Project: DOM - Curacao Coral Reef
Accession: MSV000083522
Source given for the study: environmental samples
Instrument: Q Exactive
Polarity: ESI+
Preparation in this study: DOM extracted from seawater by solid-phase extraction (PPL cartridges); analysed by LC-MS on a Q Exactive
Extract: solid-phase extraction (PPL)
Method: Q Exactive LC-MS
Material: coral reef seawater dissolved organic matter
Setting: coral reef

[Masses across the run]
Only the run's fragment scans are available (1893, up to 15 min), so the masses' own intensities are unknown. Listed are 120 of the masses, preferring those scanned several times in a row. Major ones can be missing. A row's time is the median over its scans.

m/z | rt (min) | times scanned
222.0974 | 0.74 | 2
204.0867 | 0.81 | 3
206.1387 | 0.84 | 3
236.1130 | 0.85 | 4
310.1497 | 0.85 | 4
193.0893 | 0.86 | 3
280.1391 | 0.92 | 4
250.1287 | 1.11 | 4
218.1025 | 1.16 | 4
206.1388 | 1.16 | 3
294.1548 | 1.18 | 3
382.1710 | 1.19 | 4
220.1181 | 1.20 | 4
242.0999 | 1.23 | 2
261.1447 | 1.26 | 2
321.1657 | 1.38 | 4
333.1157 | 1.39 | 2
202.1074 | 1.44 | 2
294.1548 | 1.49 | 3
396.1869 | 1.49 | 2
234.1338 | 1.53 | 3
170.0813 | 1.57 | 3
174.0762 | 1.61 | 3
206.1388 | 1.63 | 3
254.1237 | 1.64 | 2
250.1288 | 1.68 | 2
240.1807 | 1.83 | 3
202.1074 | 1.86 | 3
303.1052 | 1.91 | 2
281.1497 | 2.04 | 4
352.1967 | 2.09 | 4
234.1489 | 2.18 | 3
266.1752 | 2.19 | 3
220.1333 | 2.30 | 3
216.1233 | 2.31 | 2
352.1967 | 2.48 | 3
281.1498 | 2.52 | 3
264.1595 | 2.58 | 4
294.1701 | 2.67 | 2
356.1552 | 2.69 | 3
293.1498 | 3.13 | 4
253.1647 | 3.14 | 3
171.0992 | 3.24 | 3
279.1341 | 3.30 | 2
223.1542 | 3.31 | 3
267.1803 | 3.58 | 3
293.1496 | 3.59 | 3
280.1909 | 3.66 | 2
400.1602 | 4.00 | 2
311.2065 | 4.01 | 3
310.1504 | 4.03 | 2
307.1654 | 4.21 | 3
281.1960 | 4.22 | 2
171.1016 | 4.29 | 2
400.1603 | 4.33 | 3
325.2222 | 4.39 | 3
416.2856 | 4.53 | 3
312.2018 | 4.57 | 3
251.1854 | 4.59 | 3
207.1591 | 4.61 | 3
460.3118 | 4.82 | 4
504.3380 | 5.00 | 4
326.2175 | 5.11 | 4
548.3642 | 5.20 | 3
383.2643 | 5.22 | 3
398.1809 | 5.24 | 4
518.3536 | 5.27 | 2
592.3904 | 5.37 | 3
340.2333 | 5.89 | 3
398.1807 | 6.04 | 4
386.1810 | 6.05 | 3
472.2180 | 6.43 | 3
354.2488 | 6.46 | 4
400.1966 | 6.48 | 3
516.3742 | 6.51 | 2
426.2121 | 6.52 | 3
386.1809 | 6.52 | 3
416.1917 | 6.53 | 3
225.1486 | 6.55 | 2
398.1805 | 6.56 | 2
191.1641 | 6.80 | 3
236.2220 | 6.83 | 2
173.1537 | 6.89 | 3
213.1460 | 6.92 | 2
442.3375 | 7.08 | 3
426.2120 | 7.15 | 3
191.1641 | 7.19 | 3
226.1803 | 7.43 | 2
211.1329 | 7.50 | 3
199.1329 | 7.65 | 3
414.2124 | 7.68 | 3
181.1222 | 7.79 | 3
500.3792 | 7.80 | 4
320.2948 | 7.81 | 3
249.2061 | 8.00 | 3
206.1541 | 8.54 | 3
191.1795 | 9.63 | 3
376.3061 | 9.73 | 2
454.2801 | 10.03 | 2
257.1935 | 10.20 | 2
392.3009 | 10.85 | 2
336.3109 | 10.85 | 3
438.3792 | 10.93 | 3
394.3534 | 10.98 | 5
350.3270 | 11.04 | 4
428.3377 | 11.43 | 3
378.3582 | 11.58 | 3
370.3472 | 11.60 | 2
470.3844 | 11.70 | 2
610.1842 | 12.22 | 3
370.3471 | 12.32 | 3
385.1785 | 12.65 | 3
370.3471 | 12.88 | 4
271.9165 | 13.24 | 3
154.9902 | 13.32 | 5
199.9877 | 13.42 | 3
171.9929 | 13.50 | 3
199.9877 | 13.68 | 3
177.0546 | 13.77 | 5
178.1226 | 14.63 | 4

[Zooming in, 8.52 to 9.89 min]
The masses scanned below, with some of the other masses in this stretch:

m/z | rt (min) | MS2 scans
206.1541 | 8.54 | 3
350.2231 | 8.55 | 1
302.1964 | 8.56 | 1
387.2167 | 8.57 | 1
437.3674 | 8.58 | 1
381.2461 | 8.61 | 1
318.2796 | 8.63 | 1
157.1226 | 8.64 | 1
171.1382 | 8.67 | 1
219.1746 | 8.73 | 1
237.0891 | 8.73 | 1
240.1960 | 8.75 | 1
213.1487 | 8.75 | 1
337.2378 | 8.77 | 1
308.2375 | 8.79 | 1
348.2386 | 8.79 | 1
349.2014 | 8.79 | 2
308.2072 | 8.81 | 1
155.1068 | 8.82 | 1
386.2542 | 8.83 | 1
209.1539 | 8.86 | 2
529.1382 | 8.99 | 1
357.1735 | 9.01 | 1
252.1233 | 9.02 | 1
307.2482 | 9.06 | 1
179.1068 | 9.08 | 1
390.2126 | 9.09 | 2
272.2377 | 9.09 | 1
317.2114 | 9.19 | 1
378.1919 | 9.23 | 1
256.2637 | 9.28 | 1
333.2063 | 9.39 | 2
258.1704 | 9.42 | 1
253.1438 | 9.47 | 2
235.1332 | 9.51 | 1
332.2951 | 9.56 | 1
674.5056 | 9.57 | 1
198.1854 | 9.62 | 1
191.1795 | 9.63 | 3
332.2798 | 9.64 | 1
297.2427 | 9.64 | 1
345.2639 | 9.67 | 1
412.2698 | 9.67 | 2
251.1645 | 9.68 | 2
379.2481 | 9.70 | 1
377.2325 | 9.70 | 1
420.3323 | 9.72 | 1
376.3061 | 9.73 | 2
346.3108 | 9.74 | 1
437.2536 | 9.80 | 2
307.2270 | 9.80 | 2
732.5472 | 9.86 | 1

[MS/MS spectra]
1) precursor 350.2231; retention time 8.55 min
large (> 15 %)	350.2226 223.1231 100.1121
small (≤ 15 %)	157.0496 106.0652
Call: Ion formula probably C22H28N3O+. Estimated probability 0.79.
Peak assignments: 100.1121 C6H14N+ | 106.0652 C7H8N+ | 223.1231 C15H15N2+ loss of C7H13NO | 350.2226 C22H28N3O+ (precursor)

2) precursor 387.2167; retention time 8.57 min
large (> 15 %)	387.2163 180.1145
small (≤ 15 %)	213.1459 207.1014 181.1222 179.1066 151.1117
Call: The ion is C23H31O5+. Estimated probability 0.99.
Peak assignments: 151.1117 C10H15O+ | 179.1066 C11H15O2+ | 180.1145 C11H16O2+• | 181.1222 C11H17O2+ | 207.1014 C12H15O3+ loss of C11H16O2 | 387.2163 C23H31O5+ (precursor)

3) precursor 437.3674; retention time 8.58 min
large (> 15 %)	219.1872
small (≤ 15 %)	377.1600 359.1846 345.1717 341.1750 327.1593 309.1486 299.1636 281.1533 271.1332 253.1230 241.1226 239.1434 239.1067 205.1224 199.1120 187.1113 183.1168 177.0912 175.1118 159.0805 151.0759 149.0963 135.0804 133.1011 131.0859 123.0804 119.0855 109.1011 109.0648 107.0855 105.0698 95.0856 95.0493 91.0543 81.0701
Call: The ion at 219.1872 would be the monomer if this is a proton-bound dimer. By mass alone: 133.1011 C10H13+, 119.0855 C9H11+, 109.1011 C8H13+, 109.0648 C7H9O+, 107.0855 C8H11+, 105.0698 C8H9+, 95.0856 C7H11+, 95.0493 C6H7O+, 91.0543 C7H7+, 81.0701 C6H9+.

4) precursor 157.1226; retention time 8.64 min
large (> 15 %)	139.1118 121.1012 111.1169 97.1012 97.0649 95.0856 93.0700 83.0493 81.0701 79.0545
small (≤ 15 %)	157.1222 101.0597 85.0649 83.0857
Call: C9H17O2+; most likely C9H16O2 as [M+H]+. No structure assigned. Estimated probability 0.99. Likely class: Lactones.
Possible structures for C9H16O2 [M+H]+ (probability): Delta-nonalactone, CCCCC1CCCC(=O)O1 (0.31) | -Nonanolactone, CCCCCC1CCC(=O)O1 (0.10) | 3-Methyl-4-octanolide, CCCCC1OC(=O)CC1C (0.03) | not listed (0.56)
Peak assignments: 79.0545 C6H7+ | 81.0701 C6H9+ loss of C3H8O2 | 83.0493 C5H7O+ loss of C4H10O | 83.0857 C6H11+ loss of C3H6O2 | 85.0649 C5H9O+ loss of C4H8O | 93.0700 C7H9+ | 95.0856 C7H11+ loss of C2H6O2 | 97.0649 C6H9O+ loss of C3H8O | 97.1012 C7H13+ loss of C2H4O2 | 101.0597 C5H9O2+ loss of C4H8 | 111.1169 C8H15+ loss of CH2O2 | 121.1012 C9H13+ loss of 2 H2O | 139.1118 C9H15O+ loss of H2O | 157.1222 C9H17O2+ (precursor)

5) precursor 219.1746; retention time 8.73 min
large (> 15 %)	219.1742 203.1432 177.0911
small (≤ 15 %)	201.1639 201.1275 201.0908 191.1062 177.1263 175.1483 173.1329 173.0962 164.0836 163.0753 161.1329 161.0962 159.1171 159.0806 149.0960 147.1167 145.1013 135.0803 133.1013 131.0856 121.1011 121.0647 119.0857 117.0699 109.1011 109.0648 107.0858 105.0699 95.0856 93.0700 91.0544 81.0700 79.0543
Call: The ion is C15H23O+. Estimated probability 0.94.
Peak assignments: 79.0543 C6H7+ loss of C9H16O | 81.0700 C6H9+ loss of C9H14O | 91.0544 C7H7+ loss of C8H16O | 93.0700 C7H9+ loss of C8H14O | 95.0856 C7H11+ loss of C8H12O | 105.0699 C8H9+ loss of C7H14O | 107.0858 C8H11+ loss of C7H12O | 109.0648 C7H9O+ loss of C8H14 | 109.1011 C8H13+ loss of C7H10O | 117.0699 C9H9+ loss of C6H14O | 119.0857 C9H11+ loss of C6H12O | 121.0647 C8H9O+ loss of C7H14 | 121.1011 C9H13+ loss of C6H10O | 131.0856 C10H11+ loss of C5H12O | 133.1013 C10H13+ loss of C5H10O | 135.0803 C9H11O+ loss of C6H12 | 145.1013 C11H13+ loss of C4H10O | 147.1167 C11H15+ loss of C4H8O | 149.0960 C10H13O+ loss of C5H10 | 159.1171 C12H15+ loss of C3H8O | 161.0962 C11H13O+ loss of C4H10 | 161.1329 C12H17+ loss of C3H6O | 173.1329 C13H17+ loss of C2H6O | 175.1483 C13H19+ loss of C2H4O | 201.1639 C15H21+ loss of H2O | 203.1432 C14H19O+ loss of CH4 | 219.1742 C15H23O+ (precursor)

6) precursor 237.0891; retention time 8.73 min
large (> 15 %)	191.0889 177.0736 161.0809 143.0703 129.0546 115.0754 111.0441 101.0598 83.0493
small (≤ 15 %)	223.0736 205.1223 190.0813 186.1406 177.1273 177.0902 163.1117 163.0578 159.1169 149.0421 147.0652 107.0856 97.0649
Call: Ion formula probably C10H18ClO4+. Estimated probability 0.64.
Peak assignments: 83.0493 C5H7O+ loss of C5H11ClO3 | 97.0649 C6H9O+ loss of C4H9ClO3 | 101.0598 C5H9O2+ loss of C5H9ClO2 | 107.0856 C8H11+ | 111.0441 C6H7O2+ | 115.0754 C6H11O2+ loss of C4H7ClO2 | 129.0546 C6H9O3+ loss of C4H9ClO | 143.0703 C7H11O3+ loss of C3H7ClO | 147.0652 C6H11O4+ loss of C4H7Cl | 161.0809 C7H13O4+ loss of C3H5Cl | 223.0736 C9H16ClO4+ loss of CH2

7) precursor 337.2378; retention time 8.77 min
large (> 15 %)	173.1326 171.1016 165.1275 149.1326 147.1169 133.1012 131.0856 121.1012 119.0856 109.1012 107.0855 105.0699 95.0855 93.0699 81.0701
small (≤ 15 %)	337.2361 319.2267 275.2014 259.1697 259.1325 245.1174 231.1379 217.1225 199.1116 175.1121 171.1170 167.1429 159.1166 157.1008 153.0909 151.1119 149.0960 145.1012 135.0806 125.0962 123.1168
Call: The ion is C20H33O4+. Estimated probability 1.00.
Peak assignments: 81.0701 C6H9+ | 93.0699 C7H9+ | 95.0855 C7H11+ | 105.0699 C8H9+ | 107.0855 C8H11+ | 109.1012 C8H13+ | 119.0856 C9H11+ | 121.1012 C9H13+ | 123.1168 C9H15+ | 125.0962 C8H13O+ | 131.0856 C10H11+ | 133.1012 C10H13+ | 135.0806 C9H11O+ | 145.1012 C11H13+ loss of C9H20O4 | 147.1169 C11H15+ loss of C9H18O4 | 149.0960 C10H13O+ loss of C10H20O3 | 149.1326 C11H17+ loss of C9H16O4 | 151.1119 C10H15O+ loss of C10H18O3 | 153.0909 C9H13O2+ loss of C11H20O2 | 157.1008 C12H13+ | 159.1166 C12H15+ loss of C8H18O4 | 165.1275 C11H17O+ loss of C9H16O3 | 167.1429 C11H19O+ loss of C9H14O3 | 171.1016 C9H15O3+ loss of C11H18O | 171.1170 C13H15+ | 173.1326 C13H17+ loss of C7H16O4 | 175.1121 C12H15O+ loss of C8H18O3 | 259.1697 C17H23O2+ | 275.2014 C18H27O2+ loss of C2H6O2 | 319.2267 C20H31O3+ loss of H2O | 337.2361 C20H33O4+ (precursor)

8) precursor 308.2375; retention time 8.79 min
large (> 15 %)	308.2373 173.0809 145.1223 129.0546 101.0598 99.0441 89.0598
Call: By mass alone: 145.1223 C8H17O2+, 101.0598 C5H9O2+, 99.0441 C5H7O2+, 89.0598 C4H9O2+.

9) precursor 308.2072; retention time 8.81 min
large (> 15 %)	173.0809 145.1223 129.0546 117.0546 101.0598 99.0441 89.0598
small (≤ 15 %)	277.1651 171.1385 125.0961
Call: C14H30NO6+; most likely C14H26O6 as [M+NH4]+. No structure assigned. Estimated probability 0.99.
Possible structures for C14H26O6 [M+NH4]+ (probability): CCCCOCCOCCOC(=O)CCCC(=O)OC (in silico) (0.14) | 6-[2-(2-butoxyethoxy)ethoxy]-6-oxohexanoic acid, CCCCOCCOCCOC(=O)CCCCC(=O)O (0.05) | not listed (0.81)
Peak assignments: 89.0598 C4H9O2+ | 99.0441 C5H7O2+ | 101.0598 C5H9O2+ | 117.0546 C5H9O3+ loss of C9H21NO3 | 125.0961 C8H13O+ | 129.0546 C6H9O3+ | 145.1223 C8H17O2+ loss of C6H13NO4 | 171.1385 C10H19O2+ loss of C4H11NO4 | 277.1651 C13H25O6+ loss of CH5N

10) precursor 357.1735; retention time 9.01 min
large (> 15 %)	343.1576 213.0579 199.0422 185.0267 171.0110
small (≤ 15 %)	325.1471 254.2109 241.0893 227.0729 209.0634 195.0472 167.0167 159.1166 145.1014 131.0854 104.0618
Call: C18H29O5S+; most likely C18H28O5S as [M+H]+. No structure assigned. Estimated probability 0.99.
Peak assignments: 131.0854 C10H11+ | 145.1014 C11H13+ | 159.1166 C12H15+ loss of C6H14O5S | 167.0167 C8H7O2S+ loss of C10H22O3 | 171.0110 C7H7O3S+ loss of C11H22O2 | 185.0267 C8H9O3S+ loss of C10H20O2 | 195.0472 C10H11O2S+ loss of C8H18O3 | 199.0422 C9H11O3S+ loss of C9H18O2 | 209.0634 C11H13O2S+ loss of C7H16O3 | 213.0579 C10H13O3S+ loss of C8H16O2 | 227.0729 C11H15O3S+ loss of C7H14O2 | 241.0893 C12H17O3S+ loss of C6H12O2 | 325.1471 C17H25O4S+ loss of CH4O | 343.1576 C17H27O5S+ loss of CH2

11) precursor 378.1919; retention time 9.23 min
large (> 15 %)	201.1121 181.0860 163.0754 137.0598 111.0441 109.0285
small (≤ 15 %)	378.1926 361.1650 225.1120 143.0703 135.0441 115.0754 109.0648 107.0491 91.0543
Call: C20H28NO6+; most likely C20H24O6 as [M+NH4]+. No structure assigned. Estimated probability 0.95.
Possible structures for C20H24O6 [M+NH4]+ (probability): Dibenzo-18-crown-6, c1ccc2c(c1)OCCOCCOc1ccccc1OCCOCCO2 (0.10) | not listed (0.90)
Peak assignments: 91.0543 C7H7+ | 107.0491 C7H7O+ | 109.0285 C6H5O2+ | 109.0648 C7H9O+ | 111.0441 C6H7O2+ | 115.0754 C6H11O2+ | 135.0441 C8H7O2+ | 137.0598 C8H9O2+ | 143.0703 C7H11O3+ | 163.0754 C10H11O2+ | 181.0860 C10H13O3+ loss of C10H15NO3 | 201.1121 C10H17O4+ loss of C10H11NO2 | 225.1120 C12H17O4+ loss of C8H11NO2 | 361.1650 C20H25O6+ loss of NH3 | 378.1926 C20H28NO6+ (precursor)

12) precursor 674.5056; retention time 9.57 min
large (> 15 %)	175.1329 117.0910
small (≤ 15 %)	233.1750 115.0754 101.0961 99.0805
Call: Likely PPG (11), CC(O)COC(C)COC(C)COC(C)COC(C)COC(C)COC(C)COC(C)COC(C)COC(C)COC(C)CO (C33H68O12, [M+NH4]+). Estimated probability 0.71. Likely class: Organooxygen compounds.
Possible structures for C33H68O12 [M+NH4]+ (probability): PPG (11), CC(O)COC(C)COC(C)COC(C)COC(C)COC(C)COC(C)COC(C)COC(C)COC(C)COC(C)CO (0.71) | not listed (0.29)
Peak assignments: 99.0805 C6H11O+ | 101.0961 C6H13O+ | 115.0754 C6H11O2+ | 117.0910 C6H13O2+ | 175.1329 C9H19O3+ | 233.1750 C12H25O4+

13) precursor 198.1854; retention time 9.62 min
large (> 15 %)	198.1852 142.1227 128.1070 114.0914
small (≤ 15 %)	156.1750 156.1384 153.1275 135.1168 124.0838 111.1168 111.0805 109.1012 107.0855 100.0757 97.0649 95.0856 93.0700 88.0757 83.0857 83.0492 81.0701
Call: Tentatively the lipid FA 10:1 amide of dimethylamine (C12H23NO, [M+H]+). Estimated probability 0.55.
Peak assignments: 81.0701 C6H9+ loss of C6H15NO | 83.0492 C5H7O+ loss of C7H17N | 83.0857 C6H11+ loss of C6H13NO | 88.0757 C4H10NO+ loss of C8H14 | 93.0700 C7H9+ | 95.0856 C7H11+ loss of C5H13NO | 97.0649 C6H9O+ loss of C6H15N | 100.0757 C5H10NO+ loss of C7H14 | 107.0855 C8H11+ | 109.1012 C8H13+ loss of C4H11NO | 111.0805 C7H11O+ loss of C5H13N | 111.1168 C8H15+ loss of C4H9NO | 114.0914 C6H12NO+ loss of C6H12 | 128.1070 C7H14NO+ loss of C5H10 | 135.1168 C10H15+ | 142.1227 C8H16NO+ loss of C4H8 | 153.1275 C10H17O+ loss of C2H7N | 156.1384 C9H18NO+ loss of C3H6 | 156.1750 C10H22N+ loss of C2H2O | 198.1852 C12H24NO+ (precursor)

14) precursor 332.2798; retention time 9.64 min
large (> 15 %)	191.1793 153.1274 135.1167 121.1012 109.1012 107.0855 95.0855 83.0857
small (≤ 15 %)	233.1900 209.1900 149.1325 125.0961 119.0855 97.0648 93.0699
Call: C18H38NO4+; most likely C18H34O4 as [M+NH4]+. No structure assigned. Estimated probability 0.89.
Possible structures for C18H34O4 [M+NH4]+ (probability): CC(C)CC(C)(C#CC(C)(CC(C)C)OCCO)OCCO (0.29) | not listed (0.71)
Peak assignments: 83.0857 C6H11+ | 93.0699 C7H9+ | 95.0855 C7H11+ | 97.0648 C6H9O+ | 107.0855 C8H11+ | 109.1012 C8H13+ | 119.0855 C9H11+ | 121.1012 C9H13+ | 125.0961 C8H13O+ | 135.1167 C10H15+ | 149.1325 C11H17+ | 153.1274 C10H17O+ | 233.1900 C16H25O+

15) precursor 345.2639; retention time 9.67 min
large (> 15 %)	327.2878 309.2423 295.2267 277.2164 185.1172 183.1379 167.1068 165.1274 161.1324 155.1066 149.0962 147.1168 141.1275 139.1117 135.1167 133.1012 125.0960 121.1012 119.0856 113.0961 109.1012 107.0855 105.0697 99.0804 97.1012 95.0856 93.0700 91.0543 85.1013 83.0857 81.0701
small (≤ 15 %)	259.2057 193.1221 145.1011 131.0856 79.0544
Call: Tentatively the lipid FA 18:1;O3 methyl ester (C19H36O5, [M+H]+). Estimated probability 0.53.
Peak assignments: 79.0544 C6H7+ | 81.0701 C6H9+ | 83.0857 C6H11+ | 85.1013 C6H13+ | 91.0543 C7H7+ | 93.0700 C7H9+ | 95.0856 C7H11+ | 97.1012 C7H13+ | 99.0804 C6H11O+ | 105.0697 C8H9+ | 107.0855 C8H11+ | 109.1012 C8H13+ | 113.0961 C7H13O+ | 119.0856 C9H11+ | 121.1012 C9H13+ | 125.0960 C8H13O+ | 131.0856 C10H11+ | 133.1012 C10H13+ | 135.1167 C10H15+ | 139.1117 C9H15O+ | 141.1275 C9H17O+ | 145.1011 C11H13+ | 147.1168 C11H15+ | 149.0962 C10H13O+ | 155.1066 C9H15O2+ loss of C10H22O3 | 161.1324 C12H17+ | 165.1274 C11H17O+ | 167.1068 C10H15O2+ | 183.1379 C11H19O2+ loss of C8H18O3 | 185.1172 C10H17O3+ loss of C9H20O2 | 259.2057 C18H27O+ | 277.2164 C18H29O2+ | 295.2267 C18H31O3+ | 309.2423 C19H33O3+ loss of 2 H2O

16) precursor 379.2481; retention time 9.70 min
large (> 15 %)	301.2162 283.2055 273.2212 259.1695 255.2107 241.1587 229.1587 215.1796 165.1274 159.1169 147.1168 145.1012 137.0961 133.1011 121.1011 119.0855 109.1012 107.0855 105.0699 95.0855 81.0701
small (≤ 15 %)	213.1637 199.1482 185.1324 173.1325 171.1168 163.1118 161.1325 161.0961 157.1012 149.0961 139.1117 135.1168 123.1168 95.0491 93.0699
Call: C22H35O5+; most likely C22H34O5 as [M+H]+. No structure assigned. Estimated probability 0.90.
Peak assignments: 81.0701 C6H9+ | 93.0699 C7H9+ | 95.0491 C6H7O+ | 95.0855 C7H11+ | 105.0699 C8H9+ | 107.0855 C8H11+ | 109.1012 C8H13+ | 119.0855 C9H11+ | 121.1011 C9H13+ | 123.1168 C9H15+ | 133.1011 C10H13+ | 135.1168 C10H15+ | 137.0961 C9H13O+ | 139.1117 C9H15O+ | 145.1012 C11H13+ | 147.1168 C11H15+ | 149.0961 C10H13O+ | 157.1012 C12H13+ | 159.1169 C12H15+ | 161.0961 C11H13O+ | 161.1325 C12H17+ | 163.1118 C11H15O+ | 165.1274 C11H17O+ | 171.1168 C13H15+ | 173.1325 C13H17+ | 185.1324 C14H17+ loss of C8H18O5 | 199.1482 C15H19+ loss of C7H16O5 | 213.1637 C16H21+ loss of C6H14O5 | 215.1796 C16H23+ loss of C6H12O5 | 229.1587 C16H21O+ loss of C6H14O4 | 255.2107 C19H27+ loss of C3H8O5 | 259.1695 C17H23O2+ loss of C5H12O3 | 273.2212 C19H29O+ loss of C3H6O4 | 283.2055 C20H27O+ | 301.2162 C20H29O2+ loss of C2H6O3

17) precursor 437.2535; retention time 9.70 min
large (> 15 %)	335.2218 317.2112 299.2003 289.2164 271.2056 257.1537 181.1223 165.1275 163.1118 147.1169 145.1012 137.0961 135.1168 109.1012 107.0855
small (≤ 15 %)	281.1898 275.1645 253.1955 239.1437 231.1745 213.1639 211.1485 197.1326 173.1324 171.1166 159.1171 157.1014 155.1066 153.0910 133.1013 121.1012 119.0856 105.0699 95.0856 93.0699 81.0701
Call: C24H37O7+; most likely C24H36O7 as [M+H]+. No structure assigned. Estimated probability 0.72.
Peak assignments: 81.0701 C6H9+ | 93.0699 C7H9+ | 95.0856 C7H11+ | 105.0699 C8H9+ | 107.0855 C8H11+ | 109.1012 C8H13+ | 119.0856 C9H11+ | 121.1012 C9H13+ | 133.1013 C10H13+ | 135.1168 C10H15+ | 137.0961 C9H13O+ | 145.1012 C11H13+ | 147.1169 C11H15+ | 153.0910 C9H13O2+ | 155.1066 C9H15O2+ | 157.1014 C12H13+ | 159.1171 C12H15+ | 163.1118 C11H15O+ | 165.1275 C11H17O+ | 171.1166 C13H15+ | 173.1324 C13H17+ | 181.1223 C11H17O2+ | 197.1326 C15H17+ | 211.1485 C16H19+ | 213.1639 C16H21+ | 231.1745 C16H23O+ | 239.1437 C17H19O+ | 253.1955 C19H25+ loss of C5H12O7 | 257.1537 C17H21O2+ loss of C7H16O5 | 271.2056 C19H27O+ loss of C5H10O6 | 275.1645 C17H23O3+ loss of C7H14O4 | 289.2164 C19H29O2+ loss of C5H8O5 | 299.2003 C20H27O2+ loss of C4H10O5 | 317.2112 C20H29O3+ loss of C4H8O4 | 335.2218 C20H31O4+ loss of C4H6O3

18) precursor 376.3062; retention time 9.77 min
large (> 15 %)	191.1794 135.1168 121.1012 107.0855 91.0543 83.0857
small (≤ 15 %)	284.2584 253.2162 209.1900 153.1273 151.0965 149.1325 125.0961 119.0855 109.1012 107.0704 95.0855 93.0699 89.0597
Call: C20H42NO5+; most likely C20H38O5 as [M+NH4]+. No structure assigned. Estimated probability 0.87.
Peak assignments: 83.0857 C6H11+ | 91.0543 C7H7+ | 93.0699 C7H9+ | 95.0855 C7H11+ | 107.0704 C4H11O3+ | 107.0855 C8H11+ | 109.1012 C8H13+ | 119.0855 C9H11+ | 121.1012 C9H13+ | 125.0961 C8H13O+ | 135.1168 C10H15+ | 149.1325 C11H17+ | 151.0965 C6H15O4+ | 153.1273 C10H17O+ | 191.1794 C14H23+ | 284.2584 C17H34NO2+ loss of C3H8O3

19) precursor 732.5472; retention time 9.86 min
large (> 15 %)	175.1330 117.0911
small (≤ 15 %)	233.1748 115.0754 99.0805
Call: Likely PPG (12), CC(O)COC(C)COC(C)COC(C)COC(C)COC(C)COC(C)COC(C)COC(C)COC(C)COC(C)COC(C)CO (C36H74O13, [M+NH4]+). Estimated probability 0.89. Likely class: Organooxygen compounds.
Possible structures for C36H74O13 [M+NH4]+ (probability): PPG (12), CC(O)COC(C)COC(C)COC(C)COC(C)COC(C)COC(C)COC(C)COC(C)COC(C)COC(C)COC(C)CO (0.89) | not listed (0.11)
Peak assignments: 99.0805 C6H11O+ | 115.0754 C6H11O2+ | 117.0911 C6H13O2+ | 175.1330 C9H19O3+ | 233.1748 C12H25O4+

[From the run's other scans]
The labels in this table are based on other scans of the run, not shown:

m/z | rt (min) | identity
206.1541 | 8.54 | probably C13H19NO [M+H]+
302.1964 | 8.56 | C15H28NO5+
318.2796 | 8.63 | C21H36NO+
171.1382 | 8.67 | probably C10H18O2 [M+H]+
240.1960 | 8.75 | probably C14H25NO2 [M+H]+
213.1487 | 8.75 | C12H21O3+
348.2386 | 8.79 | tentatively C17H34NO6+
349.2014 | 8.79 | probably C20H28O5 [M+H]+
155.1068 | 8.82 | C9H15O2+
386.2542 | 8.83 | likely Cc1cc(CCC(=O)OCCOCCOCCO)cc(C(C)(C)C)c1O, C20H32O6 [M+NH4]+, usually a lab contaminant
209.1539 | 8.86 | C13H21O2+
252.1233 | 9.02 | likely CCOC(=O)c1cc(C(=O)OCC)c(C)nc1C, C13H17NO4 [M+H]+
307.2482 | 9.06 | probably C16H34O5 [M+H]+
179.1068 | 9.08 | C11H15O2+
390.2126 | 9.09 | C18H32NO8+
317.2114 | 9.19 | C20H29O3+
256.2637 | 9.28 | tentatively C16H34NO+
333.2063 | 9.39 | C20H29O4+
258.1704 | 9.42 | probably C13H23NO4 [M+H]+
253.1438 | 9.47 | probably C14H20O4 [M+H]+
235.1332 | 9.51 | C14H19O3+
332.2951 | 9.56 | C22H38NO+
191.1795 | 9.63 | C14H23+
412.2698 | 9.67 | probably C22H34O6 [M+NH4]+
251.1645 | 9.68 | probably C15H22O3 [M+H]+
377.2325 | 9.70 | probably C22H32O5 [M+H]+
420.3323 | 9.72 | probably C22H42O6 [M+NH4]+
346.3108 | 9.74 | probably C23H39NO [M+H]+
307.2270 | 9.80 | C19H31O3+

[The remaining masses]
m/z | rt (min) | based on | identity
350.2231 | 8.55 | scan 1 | tentatively C22H28N3O+
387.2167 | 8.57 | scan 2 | C23H31O5+
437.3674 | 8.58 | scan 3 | unlabelled
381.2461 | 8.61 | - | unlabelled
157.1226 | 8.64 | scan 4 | probably C9H16O2 [M+H]+
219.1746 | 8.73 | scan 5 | C15H23O+
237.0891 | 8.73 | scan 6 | tentatively C10H18ClO4+
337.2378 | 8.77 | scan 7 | C20H33O4+
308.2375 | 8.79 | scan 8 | unlabelled
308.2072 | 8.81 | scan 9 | probably C14H26O6 [M+NH4]+
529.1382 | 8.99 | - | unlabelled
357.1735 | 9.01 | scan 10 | probably C18H28O5S [M+H]+
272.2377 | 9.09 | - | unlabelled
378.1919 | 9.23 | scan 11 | probably C20H24O6 [M+NH4]+
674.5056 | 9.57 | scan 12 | likely PPG (11), C33H68O12 [M+NH4]+, usually a lab contaminant
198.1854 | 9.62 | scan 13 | tentatively FA 10:1 amide of dimethylamine, C12H23NO [M+H]+, usually a lab contaminant
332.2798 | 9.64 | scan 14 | probably C18H34O4 [M+NH4]+
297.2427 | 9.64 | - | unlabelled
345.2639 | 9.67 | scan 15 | tentatively FA 18:1;O3 methyl ester, C19H36O5 [M+H]+
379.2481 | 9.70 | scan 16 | probably C22H34O5 [M+H]+
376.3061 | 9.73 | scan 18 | probably C20H38O5 [M+NH4]+
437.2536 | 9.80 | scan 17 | probably C24H36O7 [M+H]+
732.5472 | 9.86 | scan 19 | likely PPG (12), C36H74O13 [M+NH4]+, usually a lab contaminant